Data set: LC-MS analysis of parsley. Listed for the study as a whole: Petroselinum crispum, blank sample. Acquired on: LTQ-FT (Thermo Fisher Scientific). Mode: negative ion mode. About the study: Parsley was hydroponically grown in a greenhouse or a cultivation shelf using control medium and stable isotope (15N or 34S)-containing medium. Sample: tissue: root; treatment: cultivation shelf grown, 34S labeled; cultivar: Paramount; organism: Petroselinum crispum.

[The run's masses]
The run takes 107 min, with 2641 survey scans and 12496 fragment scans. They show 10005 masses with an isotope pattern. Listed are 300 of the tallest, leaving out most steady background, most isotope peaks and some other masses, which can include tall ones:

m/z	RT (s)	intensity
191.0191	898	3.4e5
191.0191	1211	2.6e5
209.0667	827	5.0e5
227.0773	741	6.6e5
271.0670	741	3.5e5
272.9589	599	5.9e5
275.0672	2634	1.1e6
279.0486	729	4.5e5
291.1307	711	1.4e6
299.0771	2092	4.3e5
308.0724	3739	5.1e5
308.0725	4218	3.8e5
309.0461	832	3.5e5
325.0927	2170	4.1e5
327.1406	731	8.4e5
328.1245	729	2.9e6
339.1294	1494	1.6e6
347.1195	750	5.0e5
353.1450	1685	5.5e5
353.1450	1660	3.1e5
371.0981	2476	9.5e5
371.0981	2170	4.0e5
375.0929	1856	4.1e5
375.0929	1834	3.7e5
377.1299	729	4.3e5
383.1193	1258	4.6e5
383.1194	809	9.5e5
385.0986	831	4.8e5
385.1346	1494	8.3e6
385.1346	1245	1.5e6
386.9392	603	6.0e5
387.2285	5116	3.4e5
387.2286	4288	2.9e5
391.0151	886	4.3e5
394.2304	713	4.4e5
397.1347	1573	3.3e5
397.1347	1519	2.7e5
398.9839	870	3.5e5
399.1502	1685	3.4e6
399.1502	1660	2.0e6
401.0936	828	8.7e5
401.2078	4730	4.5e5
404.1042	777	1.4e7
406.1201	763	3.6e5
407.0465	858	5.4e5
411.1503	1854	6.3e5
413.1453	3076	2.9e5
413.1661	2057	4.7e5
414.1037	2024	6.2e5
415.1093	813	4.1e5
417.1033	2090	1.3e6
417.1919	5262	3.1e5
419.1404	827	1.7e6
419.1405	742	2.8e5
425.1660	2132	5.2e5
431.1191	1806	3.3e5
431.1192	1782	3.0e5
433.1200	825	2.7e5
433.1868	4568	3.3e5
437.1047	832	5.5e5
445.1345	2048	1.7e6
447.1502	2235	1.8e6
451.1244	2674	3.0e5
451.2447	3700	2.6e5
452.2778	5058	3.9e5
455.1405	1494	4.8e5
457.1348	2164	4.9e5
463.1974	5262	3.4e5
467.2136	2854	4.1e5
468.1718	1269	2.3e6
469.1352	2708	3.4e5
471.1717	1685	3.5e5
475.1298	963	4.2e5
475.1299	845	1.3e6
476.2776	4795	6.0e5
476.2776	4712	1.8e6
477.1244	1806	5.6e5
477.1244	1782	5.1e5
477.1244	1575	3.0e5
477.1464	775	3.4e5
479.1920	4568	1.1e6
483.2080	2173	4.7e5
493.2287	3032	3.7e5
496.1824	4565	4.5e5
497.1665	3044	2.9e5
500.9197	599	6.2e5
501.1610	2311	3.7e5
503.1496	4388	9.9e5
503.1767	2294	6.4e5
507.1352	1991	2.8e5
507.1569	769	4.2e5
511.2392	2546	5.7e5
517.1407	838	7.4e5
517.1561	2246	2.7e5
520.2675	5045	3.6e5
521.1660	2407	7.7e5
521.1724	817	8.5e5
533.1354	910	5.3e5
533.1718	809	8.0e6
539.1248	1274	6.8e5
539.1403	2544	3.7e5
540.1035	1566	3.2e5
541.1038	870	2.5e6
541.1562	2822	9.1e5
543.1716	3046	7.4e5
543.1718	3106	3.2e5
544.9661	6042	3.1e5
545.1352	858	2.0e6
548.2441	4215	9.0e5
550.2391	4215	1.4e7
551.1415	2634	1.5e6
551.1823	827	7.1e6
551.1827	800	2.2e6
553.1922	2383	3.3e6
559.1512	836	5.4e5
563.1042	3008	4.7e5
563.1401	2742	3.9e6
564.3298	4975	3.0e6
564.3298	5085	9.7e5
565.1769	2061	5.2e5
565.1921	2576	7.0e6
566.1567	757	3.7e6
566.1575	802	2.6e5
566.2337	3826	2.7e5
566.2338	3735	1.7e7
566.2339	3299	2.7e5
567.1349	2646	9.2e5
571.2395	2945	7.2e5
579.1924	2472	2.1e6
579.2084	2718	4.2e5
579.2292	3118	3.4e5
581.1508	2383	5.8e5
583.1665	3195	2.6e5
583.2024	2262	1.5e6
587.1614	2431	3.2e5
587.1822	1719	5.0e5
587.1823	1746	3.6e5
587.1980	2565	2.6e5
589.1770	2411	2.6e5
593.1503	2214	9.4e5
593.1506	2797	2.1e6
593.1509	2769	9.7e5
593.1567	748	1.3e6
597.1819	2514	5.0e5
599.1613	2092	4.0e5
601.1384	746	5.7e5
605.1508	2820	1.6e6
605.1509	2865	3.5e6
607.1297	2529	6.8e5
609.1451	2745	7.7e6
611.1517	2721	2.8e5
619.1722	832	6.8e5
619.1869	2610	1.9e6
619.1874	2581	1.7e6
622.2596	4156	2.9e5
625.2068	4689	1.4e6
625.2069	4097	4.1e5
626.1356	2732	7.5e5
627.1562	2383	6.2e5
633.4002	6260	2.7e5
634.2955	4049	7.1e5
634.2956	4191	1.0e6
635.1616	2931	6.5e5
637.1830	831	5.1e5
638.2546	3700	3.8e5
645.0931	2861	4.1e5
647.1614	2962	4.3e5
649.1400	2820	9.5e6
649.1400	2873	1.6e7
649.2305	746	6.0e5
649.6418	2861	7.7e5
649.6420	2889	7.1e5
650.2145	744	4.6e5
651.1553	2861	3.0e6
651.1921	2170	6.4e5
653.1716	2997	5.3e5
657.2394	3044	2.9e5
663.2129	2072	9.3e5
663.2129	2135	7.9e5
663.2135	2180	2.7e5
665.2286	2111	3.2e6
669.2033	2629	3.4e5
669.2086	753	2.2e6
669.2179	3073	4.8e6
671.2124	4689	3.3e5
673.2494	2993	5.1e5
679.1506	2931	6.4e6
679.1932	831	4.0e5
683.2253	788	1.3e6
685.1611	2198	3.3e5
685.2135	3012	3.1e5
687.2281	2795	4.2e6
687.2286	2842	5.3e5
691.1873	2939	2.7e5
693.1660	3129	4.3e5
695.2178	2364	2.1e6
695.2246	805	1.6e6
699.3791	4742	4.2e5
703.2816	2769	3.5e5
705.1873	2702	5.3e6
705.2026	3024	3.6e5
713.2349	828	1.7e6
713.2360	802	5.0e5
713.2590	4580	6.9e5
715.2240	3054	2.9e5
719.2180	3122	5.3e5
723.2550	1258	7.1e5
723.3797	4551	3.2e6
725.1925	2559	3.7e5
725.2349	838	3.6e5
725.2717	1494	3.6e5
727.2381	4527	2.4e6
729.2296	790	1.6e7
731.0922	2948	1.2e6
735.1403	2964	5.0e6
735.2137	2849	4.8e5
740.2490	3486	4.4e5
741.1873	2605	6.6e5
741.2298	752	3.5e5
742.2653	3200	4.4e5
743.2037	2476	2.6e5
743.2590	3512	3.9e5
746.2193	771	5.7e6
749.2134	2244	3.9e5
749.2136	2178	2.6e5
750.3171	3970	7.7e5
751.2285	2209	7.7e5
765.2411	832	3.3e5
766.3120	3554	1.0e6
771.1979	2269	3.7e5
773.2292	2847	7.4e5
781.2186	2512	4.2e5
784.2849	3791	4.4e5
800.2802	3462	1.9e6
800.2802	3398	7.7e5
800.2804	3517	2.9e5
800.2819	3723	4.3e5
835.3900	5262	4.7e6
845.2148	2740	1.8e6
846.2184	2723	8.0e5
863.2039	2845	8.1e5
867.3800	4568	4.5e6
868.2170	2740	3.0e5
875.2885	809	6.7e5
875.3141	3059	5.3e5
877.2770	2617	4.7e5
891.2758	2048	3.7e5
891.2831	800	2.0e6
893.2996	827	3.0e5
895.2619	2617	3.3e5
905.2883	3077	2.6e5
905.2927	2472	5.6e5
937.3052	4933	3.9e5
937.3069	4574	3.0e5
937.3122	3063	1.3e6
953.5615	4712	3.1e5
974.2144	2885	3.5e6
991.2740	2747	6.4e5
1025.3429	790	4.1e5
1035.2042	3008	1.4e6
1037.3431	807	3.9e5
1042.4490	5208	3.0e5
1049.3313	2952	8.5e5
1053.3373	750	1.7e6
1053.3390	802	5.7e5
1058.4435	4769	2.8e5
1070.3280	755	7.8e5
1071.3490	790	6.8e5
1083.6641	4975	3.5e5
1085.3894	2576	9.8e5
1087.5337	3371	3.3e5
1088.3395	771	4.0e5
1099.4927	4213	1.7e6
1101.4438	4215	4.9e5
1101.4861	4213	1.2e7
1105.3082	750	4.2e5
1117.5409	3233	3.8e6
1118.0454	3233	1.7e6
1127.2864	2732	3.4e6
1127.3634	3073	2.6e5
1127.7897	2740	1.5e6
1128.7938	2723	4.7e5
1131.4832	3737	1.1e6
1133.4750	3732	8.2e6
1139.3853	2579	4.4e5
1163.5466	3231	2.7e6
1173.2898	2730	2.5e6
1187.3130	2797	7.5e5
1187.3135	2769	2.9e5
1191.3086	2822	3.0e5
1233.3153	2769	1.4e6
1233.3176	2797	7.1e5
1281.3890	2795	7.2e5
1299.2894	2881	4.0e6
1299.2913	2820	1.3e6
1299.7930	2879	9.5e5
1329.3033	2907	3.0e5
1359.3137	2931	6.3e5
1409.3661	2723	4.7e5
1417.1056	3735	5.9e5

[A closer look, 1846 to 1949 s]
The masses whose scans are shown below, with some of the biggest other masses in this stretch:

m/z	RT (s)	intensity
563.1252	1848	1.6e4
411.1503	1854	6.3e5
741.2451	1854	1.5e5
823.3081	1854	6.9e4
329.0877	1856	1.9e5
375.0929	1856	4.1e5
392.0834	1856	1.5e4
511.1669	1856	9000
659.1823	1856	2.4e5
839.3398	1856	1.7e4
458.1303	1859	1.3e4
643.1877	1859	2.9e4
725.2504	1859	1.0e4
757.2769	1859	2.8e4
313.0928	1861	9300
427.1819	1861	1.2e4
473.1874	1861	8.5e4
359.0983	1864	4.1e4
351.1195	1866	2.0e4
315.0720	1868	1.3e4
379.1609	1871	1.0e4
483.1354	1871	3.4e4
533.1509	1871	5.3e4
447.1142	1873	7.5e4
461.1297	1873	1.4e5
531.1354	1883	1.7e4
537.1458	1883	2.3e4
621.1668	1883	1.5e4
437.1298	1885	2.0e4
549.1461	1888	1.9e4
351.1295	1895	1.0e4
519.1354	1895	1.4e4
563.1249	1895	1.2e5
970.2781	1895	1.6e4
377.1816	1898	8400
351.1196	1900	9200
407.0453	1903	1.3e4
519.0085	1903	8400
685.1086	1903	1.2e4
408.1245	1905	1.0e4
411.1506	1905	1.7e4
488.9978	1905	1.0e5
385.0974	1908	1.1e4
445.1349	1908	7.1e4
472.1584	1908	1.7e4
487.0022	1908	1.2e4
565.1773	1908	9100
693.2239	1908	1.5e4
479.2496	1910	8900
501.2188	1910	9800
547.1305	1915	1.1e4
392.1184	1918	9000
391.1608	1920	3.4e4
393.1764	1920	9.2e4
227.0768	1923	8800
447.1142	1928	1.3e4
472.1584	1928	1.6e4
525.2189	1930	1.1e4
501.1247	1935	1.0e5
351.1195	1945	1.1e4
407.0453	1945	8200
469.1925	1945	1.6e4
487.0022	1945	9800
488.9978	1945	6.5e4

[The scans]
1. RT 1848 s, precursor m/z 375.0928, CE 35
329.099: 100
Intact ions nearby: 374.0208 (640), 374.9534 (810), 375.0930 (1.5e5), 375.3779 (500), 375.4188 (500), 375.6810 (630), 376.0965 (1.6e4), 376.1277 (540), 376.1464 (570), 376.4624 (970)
Best ion formula, uncertain: C15H19O11-. A better scan would help confirm this. Much of the strong signal is not assigned to this ion.

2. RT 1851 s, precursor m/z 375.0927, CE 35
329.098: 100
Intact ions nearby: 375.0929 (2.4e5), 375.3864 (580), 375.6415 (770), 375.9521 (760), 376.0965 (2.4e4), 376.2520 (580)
Best ion formula, uncertain: C15H19O11-. A better scan would help confirm this. Much of the strong signal is not assigned to this ion.

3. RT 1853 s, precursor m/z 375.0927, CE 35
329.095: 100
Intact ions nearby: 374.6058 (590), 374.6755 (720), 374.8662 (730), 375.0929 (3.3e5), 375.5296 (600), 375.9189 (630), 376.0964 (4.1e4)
Best ion formula, uncertain: C15H19O11-. A better scan would help confirm this. Much of the strong signal is not assigned to this ion.

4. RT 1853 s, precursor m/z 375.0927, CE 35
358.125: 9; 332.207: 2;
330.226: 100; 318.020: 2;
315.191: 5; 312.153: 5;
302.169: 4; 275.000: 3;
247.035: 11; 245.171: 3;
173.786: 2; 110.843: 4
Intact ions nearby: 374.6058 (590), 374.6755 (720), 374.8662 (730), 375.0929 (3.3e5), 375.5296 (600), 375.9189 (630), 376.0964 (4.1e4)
Best ion formula, uncertain: C15H19O11-. A better scan would help confirm this. Much of the strong signal is not assigned to this ion.

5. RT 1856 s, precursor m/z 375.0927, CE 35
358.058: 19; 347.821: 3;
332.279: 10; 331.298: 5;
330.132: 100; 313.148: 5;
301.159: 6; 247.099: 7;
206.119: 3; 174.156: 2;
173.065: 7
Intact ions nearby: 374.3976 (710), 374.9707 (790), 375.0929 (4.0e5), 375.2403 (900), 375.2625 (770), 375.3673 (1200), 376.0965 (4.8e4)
Best ion formula, uncertain: C15H19O11-. A better scan would help confirm this. Much of the strong signal is not assigned to this ion.

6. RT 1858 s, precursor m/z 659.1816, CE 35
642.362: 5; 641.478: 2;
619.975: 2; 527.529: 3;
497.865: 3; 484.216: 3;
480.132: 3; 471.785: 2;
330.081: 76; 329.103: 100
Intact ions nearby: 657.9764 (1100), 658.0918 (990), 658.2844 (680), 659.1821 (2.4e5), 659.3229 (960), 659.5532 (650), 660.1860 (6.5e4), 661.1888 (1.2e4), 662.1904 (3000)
Comes out with scan 1, and the two masses fit one molecule, C14H18O9, as [M+HCOO]- there and [2M-H]- here. Without that clue: Formula candidates: C22H36N4O17P-, score 0.14. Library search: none.

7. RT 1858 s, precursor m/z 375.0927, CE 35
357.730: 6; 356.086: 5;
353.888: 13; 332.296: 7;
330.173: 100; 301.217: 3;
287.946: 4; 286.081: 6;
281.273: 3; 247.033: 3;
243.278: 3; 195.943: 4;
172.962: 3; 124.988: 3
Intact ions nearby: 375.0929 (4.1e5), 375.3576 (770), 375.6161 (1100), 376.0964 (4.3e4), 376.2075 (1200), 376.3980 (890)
Best ion formula, uncertain: C15H19O11-. A better scan would help confirm this. Much of the strong signal is not assigned to this ion.

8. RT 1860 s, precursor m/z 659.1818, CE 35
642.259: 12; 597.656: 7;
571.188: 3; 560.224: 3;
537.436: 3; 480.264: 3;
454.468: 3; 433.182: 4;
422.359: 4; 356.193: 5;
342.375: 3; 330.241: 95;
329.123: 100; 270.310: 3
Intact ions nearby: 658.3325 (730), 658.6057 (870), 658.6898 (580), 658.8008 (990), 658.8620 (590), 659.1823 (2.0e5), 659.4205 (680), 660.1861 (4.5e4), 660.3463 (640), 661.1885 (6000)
Elutes with scan 1, and the two masses fit one molecule, C14H18O9, as [M+HCOO]- there and [2M-H]- here. Going by this scan only: Formula candidates: C23H40N4O12PS2-, score 0.16. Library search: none.

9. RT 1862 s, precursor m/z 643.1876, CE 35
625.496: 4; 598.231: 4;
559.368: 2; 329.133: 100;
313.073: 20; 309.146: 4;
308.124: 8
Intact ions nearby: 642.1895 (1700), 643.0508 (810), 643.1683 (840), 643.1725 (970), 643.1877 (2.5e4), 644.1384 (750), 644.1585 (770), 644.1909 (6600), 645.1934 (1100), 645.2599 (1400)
Best ion formula, uncertain: C28H35O17-.
Peak formulas, by exact mass: m/z 313.073 C17H13O6-; m/z 329.133 C26H17-

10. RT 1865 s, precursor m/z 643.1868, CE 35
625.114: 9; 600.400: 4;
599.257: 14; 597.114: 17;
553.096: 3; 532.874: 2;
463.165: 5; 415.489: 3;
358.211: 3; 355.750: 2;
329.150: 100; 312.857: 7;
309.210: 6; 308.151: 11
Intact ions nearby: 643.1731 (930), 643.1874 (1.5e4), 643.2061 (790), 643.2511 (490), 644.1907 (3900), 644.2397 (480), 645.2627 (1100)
Formula candidates: C20H39N2O19S-, score 0.25; C41H27N2O6-, score 0.15. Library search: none.

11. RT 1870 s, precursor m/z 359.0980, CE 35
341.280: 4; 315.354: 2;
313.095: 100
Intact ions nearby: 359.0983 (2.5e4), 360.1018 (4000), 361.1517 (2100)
Best ion formula, uncertain: C15H19O10-.

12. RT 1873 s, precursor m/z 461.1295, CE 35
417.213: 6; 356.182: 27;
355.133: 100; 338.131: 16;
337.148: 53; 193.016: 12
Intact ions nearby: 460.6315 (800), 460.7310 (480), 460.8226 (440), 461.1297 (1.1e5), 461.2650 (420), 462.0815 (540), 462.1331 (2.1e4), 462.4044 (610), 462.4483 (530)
Formula: undetermined. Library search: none.

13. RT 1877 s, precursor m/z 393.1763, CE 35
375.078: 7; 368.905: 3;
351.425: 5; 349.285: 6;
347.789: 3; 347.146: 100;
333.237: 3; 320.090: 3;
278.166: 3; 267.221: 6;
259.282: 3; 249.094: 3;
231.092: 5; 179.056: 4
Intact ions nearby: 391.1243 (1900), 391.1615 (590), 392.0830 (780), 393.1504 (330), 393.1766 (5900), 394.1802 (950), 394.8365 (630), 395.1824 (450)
Best ion formula, uncertain: C17H29O10-. A better scan would help confirm this. Much of the strong signal is not assigned to this ion.

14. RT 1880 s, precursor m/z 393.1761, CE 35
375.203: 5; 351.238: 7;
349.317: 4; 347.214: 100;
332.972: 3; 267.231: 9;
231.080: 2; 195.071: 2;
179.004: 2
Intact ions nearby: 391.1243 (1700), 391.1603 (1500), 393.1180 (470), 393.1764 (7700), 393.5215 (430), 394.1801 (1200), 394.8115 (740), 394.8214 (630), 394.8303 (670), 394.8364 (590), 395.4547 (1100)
Best ion formula, uncertain: C17H29O10-. A better scan would help confirm this. Much of the strong signal is not assigned to this ion.

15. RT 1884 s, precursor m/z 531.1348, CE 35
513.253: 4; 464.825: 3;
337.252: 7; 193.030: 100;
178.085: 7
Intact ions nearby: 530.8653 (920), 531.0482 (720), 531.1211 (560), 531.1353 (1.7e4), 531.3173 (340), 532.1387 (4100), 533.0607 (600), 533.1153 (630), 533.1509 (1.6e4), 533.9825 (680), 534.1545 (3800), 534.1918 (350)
Formula candidates: C22H27O15-, score 0.94. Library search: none.

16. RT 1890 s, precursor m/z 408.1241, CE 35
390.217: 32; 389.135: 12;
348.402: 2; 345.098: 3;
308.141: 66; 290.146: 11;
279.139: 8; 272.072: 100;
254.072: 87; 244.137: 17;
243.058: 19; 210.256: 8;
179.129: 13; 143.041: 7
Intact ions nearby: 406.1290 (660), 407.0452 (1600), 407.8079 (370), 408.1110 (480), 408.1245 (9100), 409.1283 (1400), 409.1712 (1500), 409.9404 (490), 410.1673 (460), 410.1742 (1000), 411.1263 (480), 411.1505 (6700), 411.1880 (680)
Formula candidates: C18H22N3O6S-, score 0.13. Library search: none.

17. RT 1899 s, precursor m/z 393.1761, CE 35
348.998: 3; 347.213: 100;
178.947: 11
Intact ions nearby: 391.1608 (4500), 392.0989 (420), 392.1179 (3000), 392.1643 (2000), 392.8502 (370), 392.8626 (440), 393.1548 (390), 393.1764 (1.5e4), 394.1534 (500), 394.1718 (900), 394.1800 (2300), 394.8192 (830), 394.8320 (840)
Best ion formula, uncertain: C17H29O10-. A better scan would help confirm this. Much of the strong signal is not assigned to this ion.

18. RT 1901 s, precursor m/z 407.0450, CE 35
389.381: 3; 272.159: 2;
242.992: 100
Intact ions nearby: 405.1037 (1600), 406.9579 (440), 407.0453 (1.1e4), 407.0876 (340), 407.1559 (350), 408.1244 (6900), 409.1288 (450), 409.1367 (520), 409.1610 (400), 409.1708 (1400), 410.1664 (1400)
Formula candidates: C18H15O9S-, score 0.08. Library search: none.

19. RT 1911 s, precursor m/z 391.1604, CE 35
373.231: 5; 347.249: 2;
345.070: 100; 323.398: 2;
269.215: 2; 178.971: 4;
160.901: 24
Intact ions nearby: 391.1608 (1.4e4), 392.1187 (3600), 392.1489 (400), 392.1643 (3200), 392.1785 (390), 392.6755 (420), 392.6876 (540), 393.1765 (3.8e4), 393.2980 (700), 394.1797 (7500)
Best ion formula, uncertain: C17H27O10-. A better scan would help confirm this. Much of the strong signal is not assigned to this ion.

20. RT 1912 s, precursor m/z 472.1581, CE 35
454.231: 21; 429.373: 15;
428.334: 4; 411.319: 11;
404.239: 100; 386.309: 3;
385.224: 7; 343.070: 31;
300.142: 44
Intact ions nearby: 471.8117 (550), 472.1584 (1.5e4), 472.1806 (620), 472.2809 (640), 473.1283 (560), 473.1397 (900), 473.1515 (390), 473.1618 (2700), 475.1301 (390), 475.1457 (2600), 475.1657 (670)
Best ion formula, uncertain: C20H22N7O7-. Much of the strong signal is not assigned to this ion.

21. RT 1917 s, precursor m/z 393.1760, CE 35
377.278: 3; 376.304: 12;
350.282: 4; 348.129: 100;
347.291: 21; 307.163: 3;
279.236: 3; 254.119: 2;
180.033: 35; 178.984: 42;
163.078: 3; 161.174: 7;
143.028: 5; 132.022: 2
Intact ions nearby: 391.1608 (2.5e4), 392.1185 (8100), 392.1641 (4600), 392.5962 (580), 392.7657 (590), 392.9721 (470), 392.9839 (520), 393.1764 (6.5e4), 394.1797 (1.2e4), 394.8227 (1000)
Best ion formula, uncertain: C17H29O10-. A better scan would help confirm this. Much of the strong signal is not assigned to this ion.

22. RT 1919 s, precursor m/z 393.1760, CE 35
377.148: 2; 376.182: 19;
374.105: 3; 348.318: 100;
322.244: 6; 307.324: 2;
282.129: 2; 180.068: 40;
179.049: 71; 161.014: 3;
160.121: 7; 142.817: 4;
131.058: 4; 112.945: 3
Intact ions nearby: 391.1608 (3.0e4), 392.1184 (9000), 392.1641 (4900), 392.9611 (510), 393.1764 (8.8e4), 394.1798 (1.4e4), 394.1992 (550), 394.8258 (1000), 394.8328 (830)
Best ion formula, uncertain: C17H29O10-. A better scan would help confirm this. Much of the strong signal is not assigned to this ion.

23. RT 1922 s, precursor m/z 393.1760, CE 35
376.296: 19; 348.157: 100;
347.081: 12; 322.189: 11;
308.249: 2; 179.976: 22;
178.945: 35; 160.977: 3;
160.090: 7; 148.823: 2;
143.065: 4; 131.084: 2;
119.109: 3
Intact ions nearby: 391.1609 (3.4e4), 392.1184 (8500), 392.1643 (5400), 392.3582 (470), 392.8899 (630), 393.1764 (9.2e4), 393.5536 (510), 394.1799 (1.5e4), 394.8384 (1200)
Best ion formula, uncertain: C17H29O10-. A better scan would help confirm this. Much of the strong signal is not assigned to this ion.

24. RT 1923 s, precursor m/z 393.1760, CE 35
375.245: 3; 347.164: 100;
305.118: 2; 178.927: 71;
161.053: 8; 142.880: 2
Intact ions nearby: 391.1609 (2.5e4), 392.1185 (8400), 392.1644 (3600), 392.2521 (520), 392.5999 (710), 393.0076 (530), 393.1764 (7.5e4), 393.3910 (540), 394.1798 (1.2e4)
Best ion formula, uncertain: C17H29O10-. A better scan would help confirm this. Much of the strong signal is not assigned to this ion.

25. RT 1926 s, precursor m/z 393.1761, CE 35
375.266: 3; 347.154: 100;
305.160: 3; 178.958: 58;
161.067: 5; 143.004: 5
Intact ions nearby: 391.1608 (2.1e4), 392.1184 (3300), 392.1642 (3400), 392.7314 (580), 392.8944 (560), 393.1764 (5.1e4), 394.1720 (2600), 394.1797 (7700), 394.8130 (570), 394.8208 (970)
Best ion formula, uncertain: C17H29O10-. A better scan would help confirm this. Much of the strong signal is not assigned to this ion.

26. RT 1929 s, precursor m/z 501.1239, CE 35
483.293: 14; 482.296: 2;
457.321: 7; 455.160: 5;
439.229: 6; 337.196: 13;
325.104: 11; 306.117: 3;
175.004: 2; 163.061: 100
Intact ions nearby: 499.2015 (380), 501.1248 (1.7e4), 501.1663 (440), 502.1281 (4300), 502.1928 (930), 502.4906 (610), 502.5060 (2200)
Formula candidates: C15H26N4O13P-, score 0.22. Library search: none.

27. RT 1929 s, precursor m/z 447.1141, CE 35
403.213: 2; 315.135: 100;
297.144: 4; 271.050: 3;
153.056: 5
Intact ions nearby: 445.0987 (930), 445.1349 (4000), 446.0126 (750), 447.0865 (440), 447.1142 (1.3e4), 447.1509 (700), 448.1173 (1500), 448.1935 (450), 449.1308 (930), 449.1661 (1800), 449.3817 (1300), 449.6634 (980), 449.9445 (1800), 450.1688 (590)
Composition C18H23O13-; not identified further. A better scan would help confirm this. Much of the strong signal is not assigned to this ion.

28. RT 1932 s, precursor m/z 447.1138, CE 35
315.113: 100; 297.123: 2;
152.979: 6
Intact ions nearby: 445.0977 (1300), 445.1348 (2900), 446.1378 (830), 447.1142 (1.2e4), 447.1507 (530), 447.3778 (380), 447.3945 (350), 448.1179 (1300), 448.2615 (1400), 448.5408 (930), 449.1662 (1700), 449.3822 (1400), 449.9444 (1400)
Composition C18H23O13-; not identified further. A better scan would help confirm this. Much of the strong signal is not assigned to this ion.

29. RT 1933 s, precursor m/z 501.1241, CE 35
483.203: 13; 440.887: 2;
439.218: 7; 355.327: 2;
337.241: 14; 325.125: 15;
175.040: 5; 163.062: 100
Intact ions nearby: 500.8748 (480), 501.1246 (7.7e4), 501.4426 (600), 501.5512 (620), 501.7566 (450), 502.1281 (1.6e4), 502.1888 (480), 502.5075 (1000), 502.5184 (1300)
Formula candidates: C15H26N4O13P-, score 0.26. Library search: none.

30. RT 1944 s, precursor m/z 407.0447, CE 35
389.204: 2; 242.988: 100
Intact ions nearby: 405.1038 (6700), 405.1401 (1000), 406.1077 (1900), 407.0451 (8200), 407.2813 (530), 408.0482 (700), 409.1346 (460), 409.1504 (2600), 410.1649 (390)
Likely inorganic or metal-containing ion.

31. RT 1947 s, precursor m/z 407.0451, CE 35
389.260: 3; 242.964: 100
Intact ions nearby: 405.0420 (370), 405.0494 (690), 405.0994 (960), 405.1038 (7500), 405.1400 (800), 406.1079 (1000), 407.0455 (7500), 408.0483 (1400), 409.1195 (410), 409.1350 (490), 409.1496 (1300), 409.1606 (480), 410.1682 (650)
Likely inorganic or metal-containing ion.

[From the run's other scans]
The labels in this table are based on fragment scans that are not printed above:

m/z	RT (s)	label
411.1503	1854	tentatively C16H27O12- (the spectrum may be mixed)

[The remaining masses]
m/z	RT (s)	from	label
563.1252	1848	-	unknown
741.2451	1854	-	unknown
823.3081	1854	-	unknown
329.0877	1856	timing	probably [M-H]- of the molecule that gives 375.0929 (tentatively C14H18O9)
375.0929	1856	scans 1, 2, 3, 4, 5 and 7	tentatively C15H19O11- (the spectrum may be mixed), which with 329.0877, 392.0834 and 659.1823 fits [M+HCOO]- of C14H18O9
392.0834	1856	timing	probably [M+NO3]- of the molecule that gives 375.0929 (tentatively C14H18O9)
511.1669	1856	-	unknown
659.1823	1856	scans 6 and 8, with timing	probably [2M-H]- of the molecule that gives 375.0929 (tentatively C14H18O9)
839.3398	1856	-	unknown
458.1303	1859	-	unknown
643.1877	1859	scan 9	tentatively C28H35O17-
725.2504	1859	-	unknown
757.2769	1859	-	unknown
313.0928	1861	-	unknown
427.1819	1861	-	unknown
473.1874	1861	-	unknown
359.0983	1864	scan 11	tentatively C15H19O10-
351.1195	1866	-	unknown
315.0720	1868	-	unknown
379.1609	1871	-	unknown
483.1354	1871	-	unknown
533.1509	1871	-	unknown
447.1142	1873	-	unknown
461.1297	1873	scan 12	unknown
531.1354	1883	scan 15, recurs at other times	unknown (perhaps background, or a peak's tail)
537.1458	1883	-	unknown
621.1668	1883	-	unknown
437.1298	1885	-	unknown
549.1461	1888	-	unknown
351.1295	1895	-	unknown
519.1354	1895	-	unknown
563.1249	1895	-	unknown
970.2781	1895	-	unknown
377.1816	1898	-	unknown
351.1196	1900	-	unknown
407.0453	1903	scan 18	unknown
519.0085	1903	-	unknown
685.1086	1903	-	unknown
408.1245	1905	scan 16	unknown
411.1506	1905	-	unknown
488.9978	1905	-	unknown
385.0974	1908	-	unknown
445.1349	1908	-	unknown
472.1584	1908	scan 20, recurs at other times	tentatively C20H22N7O7- (the spectrum may be mixed) (perhaps background, or a peak's tail)
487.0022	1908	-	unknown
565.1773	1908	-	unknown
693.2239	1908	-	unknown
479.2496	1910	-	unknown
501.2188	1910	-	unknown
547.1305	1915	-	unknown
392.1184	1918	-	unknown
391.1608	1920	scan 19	tentatively C17H27O10- (the spectrum may be mixed)
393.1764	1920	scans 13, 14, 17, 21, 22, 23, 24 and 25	tentatively C17H29O10- (the spectrum may be mixed)
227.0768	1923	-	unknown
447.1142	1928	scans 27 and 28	probably C18H23O13- (the spectrum may be mixed)
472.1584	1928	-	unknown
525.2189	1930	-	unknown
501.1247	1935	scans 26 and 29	unknown
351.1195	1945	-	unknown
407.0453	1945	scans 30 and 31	probably an inorganic or metal-containing ion
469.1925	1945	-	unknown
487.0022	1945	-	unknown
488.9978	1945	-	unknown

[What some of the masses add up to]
- At 1856 s, 4 masses probably come from one molecule, C14H18O9: 375.0929 [M+HCOO]-, 329.0877 [M-H]-, 392.0834 [M+NO3]- and 659.1823 [2M-H]-.